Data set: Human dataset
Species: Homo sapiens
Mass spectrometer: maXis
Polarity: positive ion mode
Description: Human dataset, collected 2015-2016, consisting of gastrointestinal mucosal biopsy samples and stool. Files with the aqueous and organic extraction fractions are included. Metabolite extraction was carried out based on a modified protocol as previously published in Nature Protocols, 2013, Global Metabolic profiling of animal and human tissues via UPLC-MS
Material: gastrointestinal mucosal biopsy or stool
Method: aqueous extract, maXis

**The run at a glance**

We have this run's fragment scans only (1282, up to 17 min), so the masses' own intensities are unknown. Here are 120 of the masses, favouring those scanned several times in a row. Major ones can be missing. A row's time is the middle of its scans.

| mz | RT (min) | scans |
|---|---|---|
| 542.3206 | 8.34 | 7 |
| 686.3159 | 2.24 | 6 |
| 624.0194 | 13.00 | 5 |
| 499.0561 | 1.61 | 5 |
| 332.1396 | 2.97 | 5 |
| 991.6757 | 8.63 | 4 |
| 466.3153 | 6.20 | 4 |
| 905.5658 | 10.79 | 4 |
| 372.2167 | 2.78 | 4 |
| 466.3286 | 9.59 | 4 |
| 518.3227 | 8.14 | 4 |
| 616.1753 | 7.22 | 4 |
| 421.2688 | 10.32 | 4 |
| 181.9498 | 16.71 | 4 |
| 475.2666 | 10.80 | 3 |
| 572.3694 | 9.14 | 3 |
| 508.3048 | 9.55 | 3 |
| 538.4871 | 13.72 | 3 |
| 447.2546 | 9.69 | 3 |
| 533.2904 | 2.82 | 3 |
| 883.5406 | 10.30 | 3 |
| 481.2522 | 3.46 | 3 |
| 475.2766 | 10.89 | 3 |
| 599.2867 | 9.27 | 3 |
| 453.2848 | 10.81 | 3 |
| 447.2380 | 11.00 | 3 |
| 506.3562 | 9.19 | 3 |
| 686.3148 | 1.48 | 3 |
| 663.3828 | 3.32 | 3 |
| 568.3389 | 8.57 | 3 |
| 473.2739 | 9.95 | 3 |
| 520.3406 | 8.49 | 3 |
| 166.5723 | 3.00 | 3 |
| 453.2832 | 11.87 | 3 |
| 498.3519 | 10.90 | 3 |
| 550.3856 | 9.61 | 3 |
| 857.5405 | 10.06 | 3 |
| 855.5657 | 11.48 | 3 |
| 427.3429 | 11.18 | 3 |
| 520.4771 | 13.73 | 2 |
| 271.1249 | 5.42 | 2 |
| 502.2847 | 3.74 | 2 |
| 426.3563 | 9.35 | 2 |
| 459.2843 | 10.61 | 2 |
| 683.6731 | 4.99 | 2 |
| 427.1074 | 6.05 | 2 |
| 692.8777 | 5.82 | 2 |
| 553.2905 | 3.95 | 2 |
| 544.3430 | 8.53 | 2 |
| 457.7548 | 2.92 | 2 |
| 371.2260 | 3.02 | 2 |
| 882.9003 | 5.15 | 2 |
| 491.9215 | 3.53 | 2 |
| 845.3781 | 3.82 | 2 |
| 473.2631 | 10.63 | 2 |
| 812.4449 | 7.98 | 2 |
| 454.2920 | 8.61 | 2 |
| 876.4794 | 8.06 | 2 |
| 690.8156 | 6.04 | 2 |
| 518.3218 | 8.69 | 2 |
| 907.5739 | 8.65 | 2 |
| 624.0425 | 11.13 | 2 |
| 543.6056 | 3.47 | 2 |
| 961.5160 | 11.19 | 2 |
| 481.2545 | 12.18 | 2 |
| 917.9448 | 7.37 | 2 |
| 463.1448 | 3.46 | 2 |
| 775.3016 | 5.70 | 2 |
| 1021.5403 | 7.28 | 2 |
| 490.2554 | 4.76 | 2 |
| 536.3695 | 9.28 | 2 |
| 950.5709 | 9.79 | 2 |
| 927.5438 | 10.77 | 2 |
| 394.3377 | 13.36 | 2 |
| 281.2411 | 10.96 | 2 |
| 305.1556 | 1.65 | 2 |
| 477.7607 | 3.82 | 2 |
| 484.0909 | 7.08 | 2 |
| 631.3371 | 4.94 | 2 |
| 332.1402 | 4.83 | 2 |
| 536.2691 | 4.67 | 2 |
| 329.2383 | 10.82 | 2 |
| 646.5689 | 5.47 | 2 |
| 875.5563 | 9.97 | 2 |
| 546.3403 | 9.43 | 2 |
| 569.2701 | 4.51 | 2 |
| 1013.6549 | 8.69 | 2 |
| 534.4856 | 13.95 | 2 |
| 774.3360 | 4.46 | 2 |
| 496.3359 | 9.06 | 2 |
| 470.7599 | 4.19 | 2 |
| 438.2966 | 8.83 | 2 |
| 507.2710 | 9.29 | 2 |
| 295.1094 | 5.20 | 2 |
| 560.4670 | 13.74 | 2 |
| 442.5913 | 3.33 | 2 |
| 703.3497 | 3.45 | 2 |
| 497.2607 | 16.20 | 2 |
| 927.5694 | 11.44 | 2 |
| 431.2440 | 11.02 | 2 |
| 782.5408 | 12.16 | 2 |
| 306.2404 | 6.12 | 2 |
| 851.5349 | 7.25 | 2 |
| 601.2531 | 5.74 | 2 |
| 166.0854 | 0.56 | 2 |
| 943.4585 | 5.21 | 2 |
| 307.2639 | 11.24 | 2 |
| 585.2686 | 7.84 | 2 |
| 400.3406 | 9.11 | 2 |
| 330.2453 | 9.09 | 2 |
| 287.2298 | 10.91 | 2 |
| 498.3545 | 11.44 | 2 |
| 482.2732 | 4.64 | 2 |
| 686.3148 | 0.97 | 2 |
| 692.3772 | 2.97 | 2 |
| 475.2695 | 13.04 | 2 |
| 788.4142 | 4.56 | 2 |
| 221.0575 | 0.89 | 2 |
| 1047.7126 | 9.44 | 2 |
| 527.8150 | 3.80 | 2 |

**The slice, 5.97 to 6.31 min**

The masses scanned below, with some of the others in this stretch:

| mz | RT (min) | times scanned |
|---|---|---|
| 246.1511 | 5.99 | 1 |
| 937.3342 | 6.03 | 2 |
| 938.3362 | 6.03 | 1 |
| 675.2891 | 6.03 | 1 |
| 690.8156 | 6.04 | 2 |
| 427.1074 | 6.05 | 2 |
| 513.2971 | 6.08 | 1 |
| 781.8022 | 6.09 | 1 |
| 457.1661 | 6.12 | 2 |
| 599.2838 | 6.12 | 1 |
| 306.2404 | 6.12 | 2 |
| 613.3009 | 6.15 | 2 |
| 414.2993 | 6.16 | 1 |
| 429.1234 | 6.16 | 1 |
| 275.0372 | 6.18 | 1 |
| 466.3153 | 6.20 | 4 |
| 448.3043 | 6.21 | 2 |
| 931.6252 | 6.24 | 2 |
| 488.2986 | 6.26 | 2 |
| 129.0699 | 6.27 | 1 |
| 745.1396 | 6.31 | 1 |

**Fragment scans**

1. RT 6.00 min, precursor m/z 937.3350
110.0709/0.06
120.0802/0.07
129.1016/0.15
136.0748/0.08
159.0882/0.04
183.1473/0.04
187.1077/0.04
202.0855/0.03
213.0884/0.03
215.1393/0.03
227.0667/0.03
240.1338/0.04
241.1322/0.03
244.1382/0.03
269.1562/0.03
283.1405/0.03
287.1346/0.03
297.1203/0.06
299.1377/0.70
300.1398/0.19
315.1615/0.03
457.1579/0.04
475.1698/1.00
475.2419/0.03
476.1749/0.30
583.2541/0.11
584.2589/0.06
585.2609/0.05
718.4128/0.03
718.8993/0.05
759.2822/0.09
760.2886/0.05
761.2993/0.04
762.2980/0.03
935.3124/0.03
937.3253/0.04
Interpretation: Tentatively Bilirubin diglucuronide, C=CC1=C(C)C(=Cc2[nH]c(Cc3[nH]c(C=C4NC(=O)C(C)=C4C=C)c(C)c3CCC(=O)OC3OC(C(=O)O)C(O)C(O)C3O)c(CCC(=O)OC3OC(C(=O)O)C(O)C(O)C3O)c2C)NC1=O or a related isomer (C45H52N4O18, [M+H]+). (p = 0.52). Class: Tetrapyrroles and derivatives.
Possible structures for C45H52N4O18 [M+H]+ (probability):
Bilirubin diglucuronide, C=CC1=C(C)C(=Cc2[nH]c(Cc3[nH]c(C=C4NC(=O)C(C)=C4C=C)c(C)c3CCC(=O)OC3OC(C(=O)O)C(O)C(O)C3O)c(CCC(=O)OC3OC(C(=O)O)C(O)C(O)C3O)c2C)NC1=O, p=15%
C=CC1=C(C)C(OC(=O)C2OC(O)C(O)C(O)C2O)=NC1=Cc1[nH]c(Cc2[nH]c(C=C3N=C(OC(=O)C4OC(O)C(O)C(O)C4O)C(C=C)=C3C)c(C)c2CCC(=O)O)c(CCC(=O)O)c1C, p=4%
other, p=81%
Fragment ions:
110.0709 C5H8N3+
136.0748 C8H10NO+
183.1473 C10H19N2O+
187.1077 C8H15N2O3+
297.1203 C17H17N2O3+
299.1377 C17H19N2O3+
761.2993 C39H45N4O12+
937.3253 C45H53N4O18+ precursor

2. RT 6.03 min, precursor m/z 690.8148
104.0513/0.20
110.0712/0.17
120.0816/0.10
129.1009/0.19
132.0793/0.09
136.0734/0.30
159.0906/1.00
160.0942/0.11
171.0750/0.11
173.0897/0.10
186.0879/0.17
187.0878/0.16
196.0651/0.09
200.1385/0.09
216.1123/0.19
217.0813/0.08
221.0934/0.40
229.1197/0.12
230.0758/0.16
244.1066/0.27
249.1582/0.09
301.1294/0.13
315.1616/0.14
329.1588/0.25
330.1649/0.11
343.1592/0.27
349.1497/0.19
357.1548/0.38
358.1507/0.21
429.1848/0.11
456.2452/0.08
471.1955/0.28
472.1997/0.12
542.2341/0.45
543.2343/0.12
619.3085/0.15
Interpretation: Fragments with one fitting formula: 159.0906 C10H11N2+. Possible markers: 159.0906 (tryptophan immonium).

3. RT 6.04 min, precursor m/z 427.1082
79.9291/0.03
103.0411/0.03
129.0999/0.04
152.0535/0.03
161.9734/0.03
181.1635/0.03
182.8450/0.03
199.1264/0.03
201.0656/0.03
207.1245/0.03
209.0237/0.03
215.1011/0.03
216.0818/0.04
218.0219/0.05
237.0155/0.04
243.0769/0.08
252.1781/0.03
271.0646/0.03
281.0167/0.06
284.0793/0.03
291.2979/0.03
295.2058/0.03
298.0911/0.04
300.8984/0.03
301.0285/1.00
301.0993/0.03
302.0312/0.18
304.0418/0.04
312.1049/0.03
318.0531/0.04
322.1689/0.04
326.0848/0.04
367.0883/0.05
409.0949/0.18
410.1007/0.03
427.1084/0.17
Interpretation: C15H14F3N8O4+ fits the precursor's mass; [M+H]+ of C15H13F3N8O4. Structure not assigned.
Fragment ions:
326.0848 C13H11F3N5O2+
409.0949 C15H12F3N8O3+
427.1084 C15H14F3N8O4+ precursor

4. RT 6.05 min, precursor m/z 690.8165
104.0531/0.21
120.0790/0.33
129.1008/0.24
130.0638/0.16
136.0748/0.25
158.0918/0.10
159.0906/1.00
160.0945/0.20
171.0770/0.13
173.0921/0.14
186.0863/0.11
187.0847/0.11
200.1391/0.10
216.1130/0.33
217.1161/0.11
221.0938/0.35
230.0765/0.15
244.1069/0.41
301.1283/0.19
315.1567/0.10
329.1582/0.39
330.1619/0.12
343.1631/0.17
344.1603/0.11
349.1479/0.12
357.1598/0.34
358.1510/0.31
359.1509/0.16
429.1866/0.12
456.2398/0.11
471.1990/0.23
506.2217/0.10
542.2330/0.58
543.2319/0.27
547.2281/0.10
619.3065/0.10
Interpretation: Fragments with one fitting formula: 159.0906 C10H11N2+. Possible markers: 159.0906 (tryptophan immonium).

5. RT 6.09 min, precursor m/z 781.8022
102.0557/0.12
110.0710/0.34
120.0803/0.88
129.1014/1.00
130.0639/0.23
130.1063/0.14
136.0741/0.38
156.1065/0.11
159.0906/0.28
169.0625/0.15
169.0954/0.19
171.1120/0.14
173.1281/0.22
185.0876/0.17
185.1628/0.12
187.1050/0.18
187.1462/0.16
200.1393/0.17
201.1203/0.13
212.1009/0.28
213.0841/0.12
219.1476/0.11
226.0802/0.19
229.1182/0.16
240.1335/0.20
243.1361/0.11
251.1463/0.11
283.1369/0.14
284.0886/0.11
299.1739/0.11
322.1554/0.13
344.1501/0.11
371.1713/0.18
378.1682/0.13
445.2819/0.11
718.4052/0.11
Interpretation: Fragments with one fitting formula: 159.0906 C10H11N2+, 130.0639 C9H8N+. Possible markers: 159.0906 (tryptophan immonium), 130.0639 (indole methylene).

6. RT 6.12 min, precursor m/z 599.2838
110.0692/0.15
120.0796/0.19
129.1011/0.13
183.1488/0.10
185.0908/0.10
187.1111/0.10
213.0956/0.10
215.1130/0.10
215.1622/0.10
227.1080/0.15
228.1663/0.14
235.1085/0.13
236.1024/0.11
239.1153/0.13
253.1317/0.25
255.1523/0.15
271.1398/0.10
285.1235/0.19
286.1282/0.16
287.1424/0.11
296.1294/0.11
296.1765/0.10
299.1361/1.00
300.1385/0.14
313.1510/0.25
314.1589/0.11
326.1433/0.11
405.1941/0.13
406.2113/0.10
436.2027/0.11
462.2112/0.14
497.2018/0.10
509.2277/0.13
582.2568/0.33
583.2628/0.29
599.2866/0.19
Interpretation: Best ion formula, uncertain: C34H39N4O6+. (p = 0.54).
Fragment ions:
183.1488 C10H19N2O+
185.0908 C8H13N2O3+
187.1111 C13H15O+
213.0956 C8H13N4O3+
215.1130 C8H15N4O3+
215.1622 C12H23O3+
235.1085 C15H13N3+•
236.1024 C11H14N3O3+
239.1153 C15H15N2O+
253.1317 C16H17N2O+
255.1523 C9H23N2O6+
271.1398 C11H19N4O4+
285.1235 C16H17N2O3+
286.1282 C13H20NO6+
287.1424 C21H19O+
296.1294 C21H16N2+•
296.1765 C20H24O2+•
299.1361 C17H19N2O3+
314.1589 C15H24NO6+
326.1433 C15H22N2O6+•
405.1941 C28H25N2O+
406.2113 C24H28N3O3+
462.2112 C27H30N2O5+•
497.2018 C30H29N2O5+
582.2568 C34H36N3O6+
583.2628 C34H37N3O6+•
599.2866 C34H39N4O6+ precursor

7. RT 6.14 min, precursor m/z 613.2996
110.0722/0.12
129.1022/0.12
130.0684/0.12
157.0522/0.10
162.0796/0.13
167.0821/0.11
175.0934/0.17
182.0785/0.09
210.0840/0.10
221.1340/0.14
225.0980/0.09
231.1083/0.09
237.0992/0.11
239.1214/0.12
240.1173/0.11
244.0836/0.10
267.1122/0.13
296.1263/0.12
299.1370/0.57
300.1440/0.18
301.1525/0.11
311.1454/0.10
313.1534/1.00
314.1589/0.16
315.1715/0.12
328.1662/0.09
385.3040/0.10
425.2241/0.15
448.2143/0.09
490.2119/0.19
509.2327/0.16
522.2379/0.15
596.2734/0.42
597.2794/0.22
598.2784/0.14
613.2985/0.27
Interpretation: Likely formula C35H40N4O6 ([M+H]+, ion C35H41N4O6+). (p = 0.73). Class: Tetrapyrroles and derivatives.
Fragment ions:
225.0980 C9H13N4O3+
231.1083 C8H15N4O4+
239.1214 C8H19N2O6+
240.1173 C7H18N3O6+
267.1122 C16H15N2O2+
296.1263 C18H18NO3+
299.1370 C17H19N2O3+
300.1440 C14H22NO6+
301.1525 C17H21N2O3+
313.1534 C18H21N2O3+
315.1715 C23H23O+
425.2241 C33H29+
490.2119 C33H30O4+•
522.2379 C32H32N3O4+
596.2734 C35H38N3O6+
597.2794 C35H39N3O6+•
598.2784 C34H38N4O6+•
613.2985 C35H41N4O6+ precursor

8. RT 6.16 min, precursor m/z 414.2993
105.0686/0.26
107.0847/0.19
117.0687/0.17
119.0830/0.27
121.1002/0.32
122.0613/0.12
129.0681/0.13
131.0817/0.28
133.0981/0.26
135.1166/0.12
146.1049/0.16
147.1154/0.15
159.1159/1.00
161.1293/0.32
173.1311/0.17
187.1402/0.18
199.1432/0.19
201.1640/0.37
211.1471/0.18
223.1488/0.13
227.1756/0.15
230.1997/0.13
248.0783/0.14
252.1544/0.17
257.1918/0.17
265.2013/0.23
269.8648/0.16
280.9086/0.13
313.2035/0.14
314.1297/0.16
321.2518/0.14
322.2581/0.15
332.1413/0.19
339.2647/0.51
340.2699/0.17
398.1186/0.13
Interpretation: The ion is C26H40NO3+.

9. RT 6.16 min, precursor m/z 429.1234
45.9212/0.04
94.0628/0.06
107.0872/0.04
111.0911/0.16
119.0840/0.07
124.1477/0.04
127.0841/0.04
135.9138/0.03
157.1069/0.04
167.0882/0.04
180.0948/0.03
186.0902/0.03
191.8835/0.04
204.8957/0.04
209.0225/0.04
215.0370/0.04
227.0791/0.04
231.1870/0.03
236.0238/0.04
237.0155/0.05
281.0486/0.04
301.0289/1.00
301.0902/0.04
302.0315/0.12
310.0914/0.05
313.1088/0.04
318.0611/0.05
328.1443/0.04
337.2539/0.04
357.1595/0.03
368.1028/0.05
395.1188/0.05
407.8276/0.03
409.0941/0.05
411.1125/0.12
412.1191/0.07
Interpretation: Likely formula C17H18F6N2O4 ([M+H]+, ion C17H19F6N2O4+). (p = 0.71). Class: Benzene and substituted derivatives.
Possible structures for C17H18F6N2O4 [M+H]+ (probability):
O=C(NCC1(O)C=CNCC1)c1cc(OCC(F)(F)F)ccc1OCC(F)(F)F (in silico), p=7%
O=C(NC1CCCCC1=NO)c1cc(OCC(F)(F)F)ccc1OCC(F)(F)F (in silico), p=5%
O=C(NCC1CCCC=[N+]1[O-])c1cc(OCC(F)(F)F)ccc1OCC(F)(F)F (in silico), p=5%
other, p=83%
Fragment ions:
111.0911 C6H11N2+
119.0840 C9H11+
411.1125 C17H17F6N2O3+

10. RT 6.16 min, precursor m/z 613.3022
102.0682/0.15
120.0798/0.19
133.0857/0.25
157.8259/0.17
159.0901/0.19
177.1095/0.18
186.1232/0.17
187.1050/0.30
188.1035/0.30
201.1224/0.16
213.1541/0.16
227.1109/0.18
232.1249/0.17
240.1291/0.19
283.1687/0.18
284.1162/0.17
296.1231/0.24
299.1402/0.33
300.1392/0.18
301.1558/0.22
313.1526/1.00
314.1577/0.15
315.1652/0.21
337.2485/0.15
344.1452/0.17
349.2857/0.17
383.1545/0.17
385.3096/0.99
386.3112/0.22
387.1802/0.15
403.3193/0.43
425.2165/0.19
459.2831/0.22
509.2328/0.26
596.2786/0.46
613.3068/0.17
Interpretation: Best ion formula, uncertain: C35H41N4O6+. (p = 0.55).
Possible structures for C35H40N4O6 [M+H]+ (probability):
C=CC1=C(C)C(=Cc2[nH]c(Cc3[nH]c(C=C4NC(=O)C(C)=C4C=C)c(C)c3CCC(=O)OC)c(CCC(=O)OC)c2C)NC1=O, p=23%
C=CC1=C(C)C(=O)NC1=Cc1[nH]c(Cc2[nH]c(C=C3NC(=O)C(C)=C3C=C)c(C)c2CC(C)C(=O)O)c(CC(C)C(=O)O)c1C, p=3%
other, p=74%
Fragment ions:
159.0901 C10H11N2+
186.1232 C8H16N3O2+
201.1224 C9H17N2O3+
232.1249 C18H16+•
283.1687 C19H23O2+
284.1162 C19H14N3+
296.1231 C13H18N3O5+
300.1392 C12H20N4O5+•
313.1526 C18H21N2O3+
315.1652 C13H23N4O5+
425.2165 C23H29N4O4+

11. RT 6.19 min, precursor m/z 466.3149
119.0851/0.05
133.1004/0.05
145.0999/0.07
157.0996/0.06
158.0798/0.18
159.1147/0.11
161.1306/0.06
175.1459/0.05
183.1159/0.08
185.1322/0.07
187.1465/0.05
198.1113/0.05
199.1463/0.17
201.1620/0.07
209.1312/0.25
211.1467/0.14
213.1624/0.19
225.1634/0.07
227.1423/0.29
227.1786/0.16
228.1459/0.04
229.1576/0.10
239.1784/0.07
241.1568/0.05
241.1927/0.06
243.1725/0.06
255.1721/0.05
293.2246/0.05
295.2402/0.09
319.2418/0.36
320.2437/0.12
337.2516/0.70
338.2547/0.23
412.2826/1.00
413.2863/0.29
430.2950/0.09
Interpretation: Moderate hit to glycocholic acid, CC(CCC(=O)NCC(=O)O)C1CCC2C3C(O)CC4CC(O)CCC4(C)C3CC(O)C12C; C26H43NO6 as [M+H]+. The formula is firmer than the structure. Could also be glycohyocholic acid (CC(CCC(=O)NCC(=O)O)C1CCC2C3C(O)C(O)C4CC(O)CCC4(C)C3CCC12C). Compound class: Lipids and lipid-like molecules > Steroids and steroid derivatives.
Fragment ions:
119.0851 C9H11+
133.1004 C10H13+
145.0999 C11H13+
157.0996 C12H13+
158.0798 C7H12NO3+
161.1306 C12H17+
183.1159 C14H15+
185.1322 C14H17+
187.1465 C14H19+
199.1463 C15H19+
201.1620 C15H21+
209.1312 C16H17+
211.1467 C16H19+
213.1624 C16H21+
225.1634 C17H21+
227.1423 C16H19O+
227.1786 C17H23+
229.1576 C16H21O+
239.1784 C18H23+
241.1568 C17H21O+
241.1927 C18H25+
243.1725 C17H23O+
319.2418 C24H31+
337.2516 C24H33O+
412.2826 C26H38NO3+

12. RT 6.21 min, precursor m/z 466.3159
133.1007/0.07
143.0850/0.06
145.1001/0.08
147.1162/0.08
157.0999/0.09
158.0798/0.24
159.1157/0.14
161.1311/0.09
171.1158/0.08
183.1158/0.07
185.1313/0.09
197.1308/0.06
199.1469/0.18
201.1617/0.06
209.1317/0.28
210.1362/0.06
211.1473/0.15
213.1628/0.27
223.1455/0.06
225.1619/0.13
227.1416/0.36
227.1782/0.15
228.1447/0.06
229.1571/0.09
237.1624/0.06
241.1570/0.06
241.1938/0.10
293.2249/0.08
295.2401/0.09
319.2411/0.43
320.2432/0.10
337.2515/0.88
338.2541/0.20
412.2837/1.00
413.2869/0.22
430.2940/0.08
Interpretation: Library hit: glycocholic acid; C26H43NO6; [M+H]+; CC(CCC(=O)NCC(=O)O)C1CCC2C3C(O)CC4CC(O)CCC4(C)C3CC(O)C12C. Class: Steroids and steroid derivatives.
Fragment ions:
133.1007 C10H13+
143.0850 C11H11+
145.1001 C11H13+
147.1162 C11H15+
157.0999 C12H13+
158.0798 C7H12NO3+ (piece *C(C)CCC(=O)NCC(=O)O)
159.1157 C12H15+
161.1311 C12H17+
171.1158 C13H15+
183.1158 C14H15+
185.1313 C14H17+
197.1308 C15H17+
199.1469 C15H19+
201.1617 C15H21+
209.1317 C16H17+
211.1473 C16H19+
213.1628 C16H21+
223.1455 C17H19+
225.1619 C17H21+
227.1416 C16H19O+
227.1782 C17H23+
229.1571 C16H21O+
237.1624 C18H21+
241.1570 C17H21O+
241.1938 C18H25+
319.2411 C24H31+
337.2515 C24H33O+
412.2837 C26H38NO3+

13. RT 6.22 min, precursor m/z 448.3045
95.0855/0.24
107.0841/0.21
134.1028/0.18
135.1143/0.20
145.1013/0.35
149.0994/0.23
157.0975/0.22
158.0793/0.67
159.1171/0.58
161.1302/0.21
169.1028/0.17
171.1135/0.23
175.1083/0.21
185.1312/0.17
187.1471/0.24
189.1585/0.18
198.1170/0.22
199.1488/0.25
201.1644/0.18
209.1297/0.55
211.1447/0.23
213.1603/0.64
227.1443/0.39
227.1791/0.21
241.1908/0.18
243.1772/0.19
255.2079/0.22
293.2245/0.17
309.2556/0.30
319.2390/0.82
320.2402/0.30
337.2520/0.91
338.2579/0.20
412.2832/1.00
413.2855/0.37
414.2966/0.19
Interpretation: The ion is C26H42NO5+. (p = 1.00). Class: Steroids and steroid derivatives.
Fragment ions:
95.0855 C7H11+
107.0841 C8H11+
145.1013 C11H13+
158.0793 C7H12NO3+
159.1171 C12H15+
185.1312 C14H17+
187.1471 C14H19+
227.1791 C17H23+
255.2079 C19H27+
309.2556 C23H33+
319.2390 C24H31+
337.2520 C24H33O+
412.2832 C26H38NO3+

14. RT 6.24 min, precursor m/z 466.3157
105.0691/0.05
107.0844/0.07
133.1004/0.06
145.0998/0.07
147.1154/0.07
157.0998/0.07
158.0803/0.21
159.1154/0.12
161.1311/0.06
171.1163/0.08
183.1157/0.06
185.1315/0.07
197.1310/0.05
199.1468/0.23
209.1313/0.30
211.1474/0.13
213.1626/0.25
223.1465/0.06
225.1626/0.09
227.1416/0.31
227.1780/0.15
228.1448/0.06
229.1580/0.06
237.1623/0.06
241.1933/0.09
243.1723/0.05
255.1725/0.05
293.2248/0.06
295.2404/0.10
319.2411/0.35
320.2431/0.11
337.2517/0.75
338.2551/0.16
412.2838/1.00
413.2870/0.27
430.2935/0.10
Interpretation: C26H43NO6, seen as [M+H]+. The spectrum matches glycocholic acid, CC(CCC(=O)NCC(=O)O)C1CCC2C3C(O)CC4CC(O)CCC4(C)C3CC(O)C12C (MSI level 2). Belongs to Lipids and lipid-like molecules > Steroids and steroid derivatives.
Fragment ions:
105.0691 C8H9+
107.0844 C8H11+
133.1004 C10H13+
145.0998 C11H13+
147.1154 C11H15+
157.0998 C12H13+
158.0803 C7H12NO3+ (piece *C(C)CCC(=O)NCC(=O)O)
159.1154 C12H15+
161.1311 C12H17+
171.1163 C13H15+
183.1157 C14H15+
185.1315 C14H17+
197.1310 C15H17+
199.1468 C15H19+
209.1313 C16H17+
211.1474 C16H19+
213.1626 C16H21+
223.1465 C17H19+
225.1626 C17H21+
227.1416 C16H19O+
227.1780 C17H23+
229.1580 C16H21O+
237.1623 C18H21+
241.1933 C18H25+
243.1723 C17H23O+
319.2411 C24H31+
337.2517 C24H33O+
412.2838 C26H38NO3+

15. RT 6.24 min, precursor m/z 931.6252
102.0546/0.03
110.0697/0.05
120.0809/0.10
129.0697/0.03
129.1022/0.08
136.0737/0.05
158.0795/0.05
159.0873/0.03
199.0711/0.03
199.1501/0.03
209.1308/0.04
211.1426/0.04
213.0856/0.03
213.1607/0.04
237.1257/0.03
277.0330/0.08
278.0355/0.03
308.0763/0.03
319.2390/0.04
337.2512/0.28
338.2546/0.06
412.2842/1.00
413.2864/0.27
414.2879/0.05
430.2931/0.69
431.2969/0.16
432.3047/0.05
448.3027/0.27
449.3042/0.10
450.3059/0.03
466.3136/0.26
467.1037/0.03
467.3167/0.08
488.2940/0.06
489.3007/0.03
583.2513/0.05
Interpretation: Elutes with scan 12, and the two masses fit one molecule, C26H43NO6, as [M+H]+ there and [2M+H]+ here. So this ion is probably C52H87N2O12+.
Fragment ions:
158.0795 C7H12NO3+
277.0330 C13H9O7+
337.2512 C24H33O+
412.2842 C26H38NO3+
430.2931 C26H40NO4+
448.3027 C26H42NO5+
466.3136 C26H44NO6+
488.2940 C35H38NO+

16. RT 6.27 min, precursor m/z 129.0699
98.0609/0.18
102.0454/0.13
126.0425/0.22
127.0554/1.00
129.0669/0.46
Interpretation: Best ion formula, uncertain: C10H9+. The call may need more than this one scan.

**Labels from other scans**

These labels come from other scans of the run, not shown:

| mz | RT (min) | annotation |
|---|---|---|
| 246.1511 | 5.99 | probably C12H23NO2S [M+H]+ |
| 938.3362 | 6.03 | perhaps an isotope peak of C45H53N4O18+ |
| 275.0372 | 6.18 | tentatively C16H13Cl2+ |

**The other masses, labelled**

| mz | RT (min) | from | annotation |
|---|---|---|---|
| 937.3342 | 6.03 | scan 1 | tentatively Bilirubin diglucuronide or an isomer, C45H52N4O18 [M+H]+ |
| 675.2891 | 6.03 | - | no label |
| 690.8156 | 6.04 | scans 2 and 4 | no label |
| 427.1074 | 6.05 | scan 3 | probably C15H13F3N8O4 [M+H]+ |
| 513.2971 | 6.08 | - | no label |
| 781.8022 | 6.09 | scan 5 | no label |
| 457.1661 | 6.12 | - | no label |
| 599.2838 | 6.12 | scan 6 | tentatively C34H39N4O6+ |
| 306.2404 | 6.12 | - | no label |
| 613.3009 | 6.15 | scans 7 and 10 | probably C35H40N4O6 [M+H]+ |
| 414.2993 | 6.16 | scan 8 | probably C26H40NO3+ |
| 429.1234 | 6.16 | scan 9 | probably C17H18F6N2O4 [M+H]+ |
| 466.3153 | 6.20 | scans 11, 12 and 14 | putatively glycocholic acid, C26H43NO6 [M+H]+ |
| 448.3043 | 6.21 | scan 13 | C26H42NO5+ |
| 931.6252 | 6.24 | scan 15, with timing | probably [2M+H]+ of the molecule that gives 466.3153 (putatively glycocholic acid) |
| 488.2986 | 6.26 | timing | probably [M+Na]+ of the molecule that gives 466.3153 (putatively glycocholic acid) |
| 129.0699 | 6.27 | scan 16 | tentatively C10H9+ |
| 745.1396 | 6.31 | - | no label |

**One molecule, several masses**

- At 6.20 min, 3 masses probably come from one molecule, putatively glycocholic acid (C26H43NO6): 466.3153 [M+H]+, 488.2986 [M+Na]+ and 931.6252 [2M+H]+.